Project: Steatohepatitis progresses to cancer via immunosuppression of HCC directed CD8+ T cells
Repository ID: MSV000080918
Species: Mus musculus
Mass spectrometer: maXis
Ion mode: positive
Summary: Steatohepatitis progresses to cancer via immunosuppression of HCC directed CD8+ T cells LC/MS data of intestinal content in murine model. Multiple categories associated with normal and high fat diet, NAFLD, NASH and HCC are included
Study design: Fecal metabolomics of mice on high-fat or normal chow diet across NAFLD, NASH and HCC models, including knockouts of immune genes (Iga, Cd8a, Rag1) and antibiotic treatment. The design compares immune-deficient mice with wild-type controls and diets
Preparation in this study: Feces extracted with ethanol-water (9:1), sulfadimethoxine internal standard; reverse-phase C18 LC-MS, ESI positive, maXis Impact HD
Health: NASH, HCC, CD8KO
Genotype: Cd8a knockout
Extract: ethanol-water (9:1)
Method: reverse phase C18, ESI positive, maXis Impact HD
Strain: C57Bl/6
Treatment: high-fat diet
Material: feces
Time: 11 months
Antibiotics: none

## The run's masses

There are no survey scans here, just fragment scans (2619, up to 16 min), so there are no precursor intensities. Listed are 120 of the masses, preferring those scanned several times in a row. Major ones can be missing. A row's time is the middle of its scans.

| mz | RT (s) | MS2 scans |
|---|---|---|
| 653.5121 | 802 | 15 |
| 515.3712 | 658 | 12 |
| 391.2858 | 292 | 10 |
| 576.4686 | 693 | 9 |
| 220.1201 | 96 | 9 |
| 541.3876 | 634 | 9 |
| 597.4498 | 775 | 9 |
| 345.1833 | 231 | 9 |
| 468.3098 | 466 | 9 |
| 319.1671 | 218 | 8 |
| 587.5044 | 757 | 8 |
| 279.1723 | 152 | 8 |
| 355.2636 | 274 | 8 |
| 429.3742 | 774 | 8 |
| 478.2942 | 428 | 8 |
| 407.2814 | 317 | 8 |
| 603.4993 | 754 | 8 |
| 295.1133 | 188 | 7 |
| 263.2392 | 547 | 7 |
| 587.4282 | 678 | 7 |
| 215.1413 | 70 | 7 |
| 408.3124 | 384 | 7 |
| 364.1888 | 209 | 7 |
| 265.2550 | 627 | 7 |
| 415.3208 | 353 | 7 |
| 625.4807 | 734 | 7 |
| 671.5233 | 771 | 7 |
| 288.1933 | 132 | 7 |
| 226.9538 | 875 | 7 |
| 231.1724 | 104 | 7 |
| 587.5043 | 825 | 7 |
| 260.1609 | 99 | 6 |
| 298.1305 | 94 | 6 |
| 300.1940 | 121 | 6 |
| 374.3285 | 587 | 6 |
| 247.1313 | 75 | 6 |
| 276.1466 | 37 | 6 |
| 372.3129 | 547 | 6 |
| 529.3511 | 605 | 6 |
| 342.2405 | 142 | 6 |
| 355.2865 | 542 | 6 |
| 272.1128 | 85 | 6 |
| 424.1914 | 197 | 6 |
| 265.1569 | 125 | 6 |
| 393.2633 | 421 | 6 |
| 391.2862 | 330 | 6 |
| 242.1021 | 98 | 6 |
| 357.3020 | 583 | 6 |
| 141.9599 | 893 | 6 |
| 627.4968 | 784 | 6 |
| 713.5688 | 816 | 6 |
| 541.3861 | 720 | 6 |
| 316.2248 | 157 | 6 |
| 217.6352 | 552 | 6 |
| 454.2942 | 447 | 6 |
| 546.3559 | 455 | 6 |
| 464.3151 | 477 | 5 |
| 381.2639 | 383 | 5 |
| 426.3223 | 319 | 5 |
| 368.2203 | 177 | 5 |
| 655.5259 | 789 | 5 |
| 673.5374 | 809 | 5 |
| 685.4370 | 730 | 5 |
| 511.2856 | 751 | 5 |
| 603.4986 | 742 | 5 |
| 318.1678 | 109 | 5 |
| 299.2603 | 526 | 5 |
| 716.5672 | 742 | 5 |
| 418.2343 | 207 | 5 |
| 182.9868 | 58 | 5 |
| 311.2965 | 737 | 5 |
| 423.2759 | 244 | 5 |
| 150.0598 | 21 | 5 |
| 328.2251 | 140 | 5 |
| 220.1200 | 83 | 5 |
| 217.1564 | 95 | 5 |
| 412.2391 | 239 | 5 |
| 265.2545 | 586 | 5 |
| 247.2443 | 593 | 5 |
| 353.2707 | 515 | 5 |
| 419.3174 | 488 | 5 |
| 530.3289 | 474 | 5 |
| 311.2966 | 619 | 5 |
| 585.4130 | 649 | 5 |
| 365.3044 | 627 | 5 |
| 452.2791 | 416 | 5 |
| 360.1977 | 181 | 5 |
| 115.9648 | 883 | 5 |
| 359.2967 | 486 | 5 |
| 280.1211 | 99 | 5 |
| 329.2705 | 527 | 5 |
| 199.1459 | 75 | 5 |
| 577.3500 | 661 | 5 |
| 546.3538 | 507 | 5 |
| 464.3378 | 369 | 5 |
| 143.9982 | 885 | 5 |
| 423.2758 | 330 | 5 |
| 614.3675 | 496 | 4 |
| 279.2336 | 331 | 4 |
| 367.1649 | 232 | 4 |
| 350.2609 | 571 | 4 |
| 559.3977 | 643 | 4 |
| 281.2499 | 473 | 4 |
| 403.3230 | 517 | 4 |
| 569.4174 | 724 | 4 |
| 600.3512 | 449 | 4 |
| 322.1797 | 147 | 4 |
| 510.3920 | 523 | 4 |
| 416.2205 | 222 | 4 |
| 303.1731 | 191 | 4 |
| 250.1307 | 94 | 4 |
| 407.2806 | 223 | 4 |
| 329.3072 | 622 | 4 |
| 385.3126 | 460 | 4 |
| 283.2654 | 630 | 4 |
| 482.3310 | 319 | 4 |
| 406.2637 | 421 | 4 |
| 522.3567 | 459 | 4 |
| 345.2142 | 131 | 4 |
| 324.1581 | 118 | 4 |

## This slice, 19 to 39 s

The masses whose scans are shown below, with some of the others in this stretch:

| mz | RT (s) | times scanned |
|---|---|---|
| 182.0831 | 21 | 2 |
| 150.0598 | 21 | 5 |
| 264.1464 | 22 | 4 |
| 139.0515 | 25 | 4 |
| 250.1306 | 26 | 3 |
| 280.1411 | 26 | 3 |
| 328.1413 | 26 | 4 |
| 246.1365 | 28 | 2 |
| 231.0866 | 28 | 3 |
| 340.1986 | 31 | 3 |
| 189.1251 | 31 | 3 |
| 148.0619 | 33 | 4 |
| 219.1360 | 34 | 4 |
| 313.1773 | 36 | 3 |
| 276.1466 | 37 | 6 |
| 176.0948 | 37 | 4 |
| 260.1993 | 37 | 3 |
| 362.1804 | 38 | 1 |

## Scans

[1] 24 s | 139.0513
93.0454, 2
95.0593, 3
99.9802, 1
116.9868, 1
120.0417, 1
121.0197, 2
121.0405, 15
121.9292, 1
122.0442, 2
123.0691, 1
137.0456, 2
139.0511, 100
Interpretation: Tentatively Urocanic acid, O=C(O)C=Cc1cnc[nH]1 (C6H6N2O2, [M+H]+). A better scan would help confirm this.
Candidates for C6H6N2O2 [M+H]+, with the chance of each: Urocanic acid, O=C(O)C=Cc1cnc[nH]1, p=61%; none of these, p=39%
Peaks: 93.0454: C5H5N2+ loss of CH2O2; 121.0405: C6H5N2O+ loss of H2O

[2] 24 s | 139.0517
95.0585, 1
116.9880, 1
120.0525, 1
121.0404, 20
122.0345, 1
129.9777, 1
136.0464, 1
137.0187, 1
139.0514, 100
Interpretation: Tentatively Urocanic acid, O=C(O)C=Cc1cnc[nH]1 (C6H6N2O2, [M+H]+). A better scan would help confirm this.
Candidates for C6H6N2O2 [M+H]+, with the chance of each: Urocanic acid, O=C(O)C=Cc1cnc[nH]1, p=61%; none of these, p=39%
Peaks: 121.0404: C6H5N2O+ loss of H2O; 139.0514: C6H7N2O2+ (precursor)

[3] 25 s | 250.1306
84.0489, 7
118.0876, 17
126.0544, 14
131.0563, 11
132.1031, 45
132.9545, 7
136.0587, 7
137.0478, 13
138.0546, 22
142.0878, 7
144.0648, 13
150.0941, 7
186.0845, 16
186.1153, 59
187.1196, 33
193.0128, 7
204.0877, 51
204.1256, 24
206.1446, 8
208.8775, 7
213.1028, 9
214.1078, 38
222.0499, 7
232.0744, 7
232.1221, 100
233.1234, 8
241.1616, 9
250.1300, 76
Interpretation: Likely formula C10H19NO6 ([M+H]+, ion C10H20NO6+).
Candidates for C10H19NO6 [M+H]+, with the chance of each: CC(C)C(NCC(=O)C(O)C(O)CO)C(=O)O, p=23%; O=C(O)C1CCCN1CC(O)C(O)C(O)CO, p=9%; Conagenin, CC(O)C(C)C(O)C(=O)NC(C)(CO)C(=O)O, p=4%; none of these, p=64%
Peaks: 118.0876: C5H12NO2+ loss of C5H8O4; 126.0544: C6H8NO2+; 132.1031: C6H14NO2+ loss of C4H6O4; 138.0546: C7H8NO2+; 142.0878: C7H12NO2+ loss of C3H8O4; 144.0648: C6H10NO3+ loss of C4H10O3; 204.0877: C8H14NO5+ loss of C2H6O; 204.1256: C9H18NO4+ loss of CH2O2; 214.1078: C10H16NO4+ loss of 2 H2O; 250.1300: C10H20NO6+ (precursor)

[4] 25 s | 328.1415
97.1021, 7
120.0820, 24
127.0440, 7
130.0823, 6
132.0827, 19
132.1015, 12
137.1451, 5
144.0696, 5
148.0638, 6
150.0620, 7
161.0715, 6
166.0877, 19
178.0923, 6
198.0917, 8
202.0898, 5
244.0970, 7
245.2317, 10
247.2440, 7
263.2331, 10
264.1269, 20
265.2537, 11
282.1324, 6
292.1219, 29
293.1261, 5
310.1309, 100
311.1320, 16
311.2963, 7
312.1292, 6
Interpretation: Likely formula C15H21NO7 ([M+H]+, ion C15H22NO7+).
Peaks: 97.1021: C7H13+; 120.0820: C8H10N+; 132.0827: C9H10N+ loss of C6H12O7; 132.1015: C6H14NO2+ loss of C9H8O5; 166.0877: C9H12NO2+ loss of C6H10O5; 198.0917: C13H12NO+; 244.0970: C14H14NO3+; 264.1269: C14H18NO4+ loss of CH2O2 + H2O; 282.1324: C14H20NO5+ loss of CH2O2; 292.1219: C15H18NO5+ loss of 2 H2O; 310.1309: C15H20NO6+ loss of H2O

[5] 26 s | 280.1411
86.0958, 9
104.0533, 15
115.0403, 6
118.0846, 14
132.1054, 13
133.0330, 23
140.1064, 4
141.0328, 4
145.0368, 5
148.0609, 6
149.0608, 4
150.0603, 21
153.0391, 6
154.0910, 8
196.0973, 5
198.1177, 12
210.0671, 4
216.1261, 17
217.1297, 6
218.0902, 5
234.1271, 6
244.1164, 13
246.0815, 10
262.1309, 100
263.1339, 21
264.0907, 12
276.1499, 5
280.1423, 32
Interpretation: Best ion formula, uncertain: C11H22NO7+. A better scan would help confirm this.

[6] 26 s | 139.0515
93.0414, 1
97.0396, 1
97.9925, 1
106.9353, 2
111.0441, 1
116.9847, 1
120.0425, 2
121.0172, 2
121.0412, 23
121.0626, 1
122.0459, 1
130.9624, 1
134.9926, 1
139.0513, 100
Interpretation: Tentatively 2-aminonicotinic acid, Nc1ncccc1C(=O)O (C6H6N2O2, [M+H]+).
Candidates for C6H6N2O2 [M+H]+, with the chance of each: 2-aminonicotinic acid, Nc1ncccc1C(=O)O, p=52%; none of these, p=48%
Peaks: 97.0396: C4H5N2O+ loss of C2H2O; 121.0412: C6H5N2O+ loss of H2O; 139.0513: C6H7N2O2+ (precursor)

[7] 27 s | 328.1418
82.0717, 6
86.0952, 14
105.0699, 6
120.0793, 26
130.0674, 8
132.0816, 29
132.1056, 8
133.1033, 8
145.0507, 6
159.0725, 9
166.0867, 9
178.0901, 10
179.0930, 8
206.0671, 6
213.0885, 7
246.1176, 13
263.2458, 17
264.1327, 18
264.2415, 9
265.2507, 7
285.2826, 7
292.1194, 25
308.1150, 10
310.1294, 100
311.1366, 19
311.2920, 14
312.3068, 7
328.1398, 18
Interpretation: Best ion formula, uncertain: C15H22NO7+.
Peaks: 105.0699: C8H9+; 132.0816: C9H10N+ loss of C6H12O7; 133.1033: C10H13+ loss of C5H9NO7; 145.0507: C6H9O4+ loss of C9H13NO3; 166.0867: C9H12NO2+ loss of C6H10O5; 179.0930: C7H15O5+ loss of C8H7NO2; 206.0671: C7H12NO6+ loss of C8H10O; 292.1194: C15H18NO5+ loss of 2 H2O; 310.1294: C15H20NO6+ loss of H2O; 328.1398: C15H22NO7+ (precursor)

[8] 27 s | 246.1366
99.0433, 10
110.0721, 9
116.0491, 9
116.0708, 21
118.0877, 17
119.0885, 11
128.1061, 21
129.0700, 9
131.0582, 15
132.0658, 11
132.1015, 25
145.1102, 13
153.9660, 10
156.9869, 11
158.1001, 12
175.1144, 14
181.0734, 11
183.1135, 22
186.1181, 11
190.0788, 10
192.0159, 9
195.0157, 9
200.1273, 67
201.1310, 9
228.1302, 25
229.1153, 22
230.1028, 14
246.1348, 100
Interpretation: Low-mass fragments fit 118.0877 C5H12NO2+. Formula: undetermined. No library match.

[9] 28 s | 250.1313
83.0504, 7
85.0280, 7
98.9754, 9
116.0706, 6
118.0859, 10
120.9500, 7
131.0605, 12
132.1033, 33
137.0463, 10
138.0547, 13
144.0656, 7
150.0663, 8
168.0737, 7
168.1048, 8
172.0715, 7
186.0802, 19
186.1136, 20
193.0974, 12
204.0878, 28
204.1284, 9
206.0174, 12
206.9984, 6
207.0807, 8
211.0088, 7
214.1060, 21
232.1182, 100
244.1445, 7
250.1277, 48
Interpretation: Likely formula C10H19NO6 ([M+H]+, ion C10H20NO6+). A better scan would help confirm this.
Candidates for C10H19NO6 [M+H]+, with the chance of each: CC(C)C(NCC(=O)C(O)C(O)CO)C(=O)O, p=21%; O=C(O)C1CCCN1CC(O)C(O)C(O)CO, p=8%; Conagenin, CC(O)C(C)C(O)C(=O)NC(C)(CO)C(=O)O, p=4%; none of these, p=67%
Peaks: 83.0504: C5H7O+ loss of C5H13NO5; 85.0280: C4H5O2+ loss of C6H15NO4; 116.0706: C5H10NO2+ loss of C5H10O4; 118.0859: C5H12NO2+ loss of C5H8O4; 132.1033: C6H14NO2+ loss of C4H6O4; 137.0463: C4H9O5+ loss of C6H11NO; 138.0547: C7H8NO2+; 144.0656: C6H10NO3+ loss of C4H10O3; 186.1136: C9H16NO3+ loss of CH2O2 + H2O; 204.0878: C8H14NO5+ loss of C2H6O; 232.1182: C10H18NO5+ loss of H2O; 250.1277: C10H20NO6+ (precursor)

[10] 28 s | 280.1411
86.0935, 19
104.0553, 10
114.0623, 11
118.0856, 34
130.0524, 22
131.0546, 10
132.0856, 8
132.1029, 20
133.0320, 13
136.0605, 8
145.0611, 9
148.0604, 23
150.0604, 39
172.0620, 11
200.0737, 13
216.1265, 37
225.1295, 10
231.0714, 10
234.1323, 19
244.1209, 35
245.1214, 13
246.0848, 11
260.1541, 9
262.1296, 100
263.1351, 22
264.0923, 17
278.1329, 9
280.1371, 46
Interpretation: Best ion formula, uncertain: C11H22NO7+. A better scan would help confirm this.

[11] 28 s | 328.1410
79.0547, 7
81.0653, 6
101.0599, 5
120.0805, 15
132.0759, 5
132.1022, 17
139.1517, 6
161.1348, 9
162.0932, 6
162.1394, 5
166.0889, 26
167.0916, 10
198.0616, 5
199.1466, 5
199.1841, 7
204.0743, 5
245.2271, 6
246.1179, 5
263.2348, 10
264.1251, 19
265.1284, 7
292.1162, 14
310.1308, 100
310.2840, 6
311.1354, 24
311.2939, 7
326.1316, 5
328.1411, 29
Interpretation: Best ion formula, uncertain: C15H22NO7+.
Peaks: 79.0547: C6H7+; 101.0599: C5H9O2+; 120.0805: C8H10N+; 132.1022: C6H14NO2+ loss of C9H8O5; 161.1348: C12H17+ loss of C3H5NO7; 162.0932: C10H12NO+ loss of C5H10O6; 198.0616: C5H12NO7+ loss of C10H10; 264.1251: C14H18NO4+ loss of CH2O2 + H2O; 310.1308: C15H20NO6+ loss of H2O; 328.1411: C15H22NO7+ (precursor)

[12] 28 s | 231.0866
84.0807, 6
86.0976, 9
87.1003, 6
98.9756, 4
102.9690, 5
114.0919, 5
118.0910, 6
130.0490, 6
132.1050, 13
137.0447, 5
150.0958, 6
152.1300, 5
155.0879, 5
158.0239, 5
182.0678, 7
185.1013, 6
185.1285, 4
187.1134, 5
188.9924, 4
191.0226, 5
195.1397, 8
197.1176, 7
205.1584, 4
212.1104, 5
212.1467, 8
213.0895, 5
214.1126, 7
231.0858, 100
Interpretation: Low-mass fragments fit 84.0807 C5H10N+. Often a marker: 84.0807 (lysine or pipecolate immonium); isomers are possible. Formula: undetermined. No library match.

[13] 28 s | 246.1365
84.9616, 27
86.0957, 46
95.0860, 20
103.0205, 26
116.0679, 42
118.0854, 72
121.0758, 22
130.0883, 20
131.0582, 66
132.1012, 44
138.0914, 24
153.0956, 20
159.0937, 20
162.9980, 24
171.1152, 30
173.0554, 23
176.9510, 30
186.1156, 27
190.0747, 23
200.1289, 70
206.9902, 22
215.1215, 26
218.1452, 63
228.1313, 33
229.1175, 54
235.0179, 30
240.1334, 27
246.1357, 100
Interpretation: Neutral losses: C4H8 to 190.0747, C2H4O2 to 186.1156. Low-mass fragments fit 130.0883 C6H12NO2+, 95.0860 C7H11+, 86.0957 C5H12N+. Often a marker: 86.0957 (leucine or isoleucine immonium); isomers are possible. Candidate ion formulas, none certain: C11H20NO5+, score 0.14. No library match.

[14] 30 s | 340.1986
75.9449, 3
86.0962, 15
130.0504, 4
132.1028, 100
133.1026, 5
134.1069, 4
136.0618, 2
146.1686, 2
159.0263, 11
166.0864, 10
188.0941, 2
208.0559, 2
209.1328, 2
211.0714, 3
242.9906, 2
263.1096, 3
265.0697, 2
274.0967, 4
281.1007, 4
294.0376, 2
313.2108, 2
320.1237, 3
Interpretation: Low-mass fragments fit 133.1026 C10H13+, 86.0962 C5H12N+. Often a marker: 86.0962 (leucine or isoleucine immonium); isomers are possible. Candidate ion formulas, none certain: C14H30NO8+, score 0.28. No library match.

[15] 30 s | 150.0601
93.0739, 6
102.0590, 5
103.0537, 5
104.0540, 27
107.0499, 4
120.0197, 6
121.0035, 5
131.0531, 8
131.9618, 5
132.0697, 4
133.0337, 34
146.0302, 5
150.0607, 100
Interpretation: Likely formula C5H11NO2S ([M+H]+, ion C5H12NO2S+). A better scan would help confirm this.
Candidates for C5H11NO2S [M+H]+, with the chance of each: Methionine, CSCCC(N)C(=O)O, p=27%; 2-(aminomethylsulfanyl)butanoic acid, CCC(SCN)C(=O)O, p=3%; none of these, p=70%
Peaks: 104.0540: C4H10NS+ loss of CH2O2; 133.0337: C5H9O2S+ loss of NH3; 150.0607: C5H12NO2S+ (precursor)

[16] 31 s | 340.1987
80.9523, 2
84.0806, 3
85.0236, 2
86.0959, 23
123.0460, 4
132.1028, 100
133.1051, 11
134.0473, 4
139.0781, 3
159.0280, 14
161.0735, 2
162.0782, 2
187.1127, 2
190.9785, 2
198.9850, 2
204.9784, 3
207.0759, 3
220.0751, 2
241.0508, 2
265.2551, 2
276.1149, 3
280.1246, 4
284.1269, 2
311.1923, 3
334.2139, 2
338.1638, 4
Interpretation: Low-mass fragments fit 86.0959 C5H12N+. Often a marker: 86.0959 (leucine or isoleucine immonium); isomers are possible. Formula: undetermined. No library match.

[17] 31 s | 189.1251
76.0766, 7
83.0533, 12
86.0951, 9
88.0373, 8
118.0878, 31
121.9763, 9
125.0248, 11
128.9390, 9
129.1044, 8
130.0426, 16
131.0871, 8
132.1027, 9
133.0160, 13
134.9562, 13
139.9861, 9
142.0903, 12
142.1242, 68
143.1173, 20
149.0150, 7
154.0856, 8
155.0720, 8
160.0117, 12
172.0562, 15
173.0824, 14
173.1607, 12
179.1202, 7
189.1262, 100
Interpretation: Composition C8H17N2O3+; not identified further. A better scan would help confirm this.

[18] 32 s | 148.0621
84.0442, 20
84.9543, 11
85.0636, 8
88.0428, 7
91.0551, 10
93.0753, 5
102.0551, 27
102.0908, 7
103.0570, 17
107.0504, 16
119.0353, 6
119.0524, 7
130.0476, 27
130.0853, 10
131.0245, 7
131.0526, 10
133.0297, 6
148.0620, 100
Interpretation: Best ion formula, uncertain: C5H10NO4+. A better scan would help confirm this.

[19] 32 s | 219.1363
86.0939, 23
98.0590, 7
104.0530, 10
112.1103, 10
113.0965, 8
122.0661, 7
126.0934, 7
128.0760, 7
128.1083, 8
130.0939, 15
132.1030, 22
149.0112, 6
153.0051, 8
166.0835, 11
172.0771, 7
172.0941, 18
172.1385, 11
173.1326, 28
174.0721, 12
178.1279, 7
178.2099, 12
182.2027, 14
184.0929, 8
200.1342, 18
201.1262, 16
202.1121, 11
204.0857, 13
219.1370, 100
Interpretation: Composition C9H19N2O4+; not identified further. A better scan would help confirm this.

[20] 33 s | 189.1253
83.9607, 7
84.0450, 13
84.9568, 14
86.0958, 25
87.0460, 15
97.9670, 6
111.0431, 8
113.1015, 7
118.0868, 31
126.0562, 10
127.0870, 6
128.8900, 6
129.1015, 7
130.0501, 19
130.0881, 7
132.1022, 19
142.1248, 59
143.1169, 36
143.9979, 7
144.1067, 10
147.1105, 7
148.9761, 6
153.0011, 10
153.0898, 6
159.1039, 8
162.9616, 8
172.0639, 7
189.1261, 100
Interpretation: Best ion formula, uncertain: C8H17N2O3+.

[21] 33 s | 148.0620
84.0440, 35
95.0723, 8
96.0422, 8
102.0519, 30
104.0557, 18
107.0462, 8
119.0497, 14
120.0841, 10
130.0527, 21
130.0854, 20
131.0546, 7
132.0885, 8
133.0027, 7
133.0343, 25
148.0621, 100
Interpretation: Best ion formula, uncertain: C5H10NO4+. A better scan would help confirm this.

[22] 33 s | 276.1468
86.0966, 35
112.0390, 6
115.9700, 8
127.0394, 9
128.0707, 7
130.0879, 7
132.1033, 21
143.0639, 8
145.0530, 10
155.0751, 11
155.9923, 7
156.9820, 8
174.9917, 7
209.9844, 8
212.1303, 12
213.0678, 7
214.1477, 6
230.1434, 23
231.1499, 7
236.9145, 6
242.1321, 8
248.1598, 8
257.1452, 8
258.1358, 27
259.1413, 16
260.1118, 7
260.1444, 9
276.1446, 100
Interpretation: Best ion formula, uncertain: C12H22NO6+. A better scan would help confirm this.
Peaks: 86.0966: C5H12N+ loss of C7H10O6; 112.0390: C5H6NO2+ loss of C7H16O4; 127.0394: C6H7O3+ loss of C6H15NO3; 128.0707: C6H10NO2+ loss of C6H12O4; 130.0879: C6H12NO2+ loss of C6H10O4; 132.1033: C6H14NO2+ loss of C6H8O4; 212.1303: C11H18NO3+ loss of CH2O2 + H2O; 258.1358: C12H20NO5+ loss of H2O; 260.1118: C11H18NO6+ loss of CH4; 276.1446: C12H22NO6+ (precursor)

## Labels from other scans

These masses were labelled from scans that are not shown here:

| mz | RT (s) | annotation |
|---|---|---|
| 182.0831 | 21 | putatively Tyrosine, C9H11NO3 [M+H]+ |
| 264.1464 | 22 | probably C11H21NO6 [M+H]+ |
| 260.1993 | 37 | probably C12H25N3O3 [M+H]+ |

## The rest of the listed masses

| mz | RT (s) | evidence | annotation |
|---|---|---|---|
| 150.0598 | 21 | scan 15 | probably C5H11NO2S [M+H]+ |
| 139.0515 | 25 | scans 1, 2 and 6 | tentatively Urocanic acid, C6H6N2O2 [M+H]+ |
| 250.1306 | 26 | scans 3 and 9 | probably C10H19NO6 [M+H]+ |
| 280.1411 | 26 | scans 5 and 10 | tentatively C11H22NO7+ |
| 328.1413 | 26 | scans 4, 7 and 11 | probably C15H21NO7 [M+H]+ |
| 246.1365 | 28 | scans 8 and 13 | unlabelled |
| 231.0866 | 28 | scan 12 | unlabelled |
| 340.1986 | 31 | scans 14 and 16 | unlabelled |
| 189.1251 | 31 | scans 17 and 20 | probably C8H17N2O3+ |
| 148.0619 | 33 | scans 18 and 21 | tentatively C5H10NO4+ |
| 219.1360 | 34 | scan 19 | probably C9H19N2O4+ |
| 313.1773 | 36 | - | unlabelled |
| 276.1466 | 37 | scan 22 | tentatively C12H22NO6+ |
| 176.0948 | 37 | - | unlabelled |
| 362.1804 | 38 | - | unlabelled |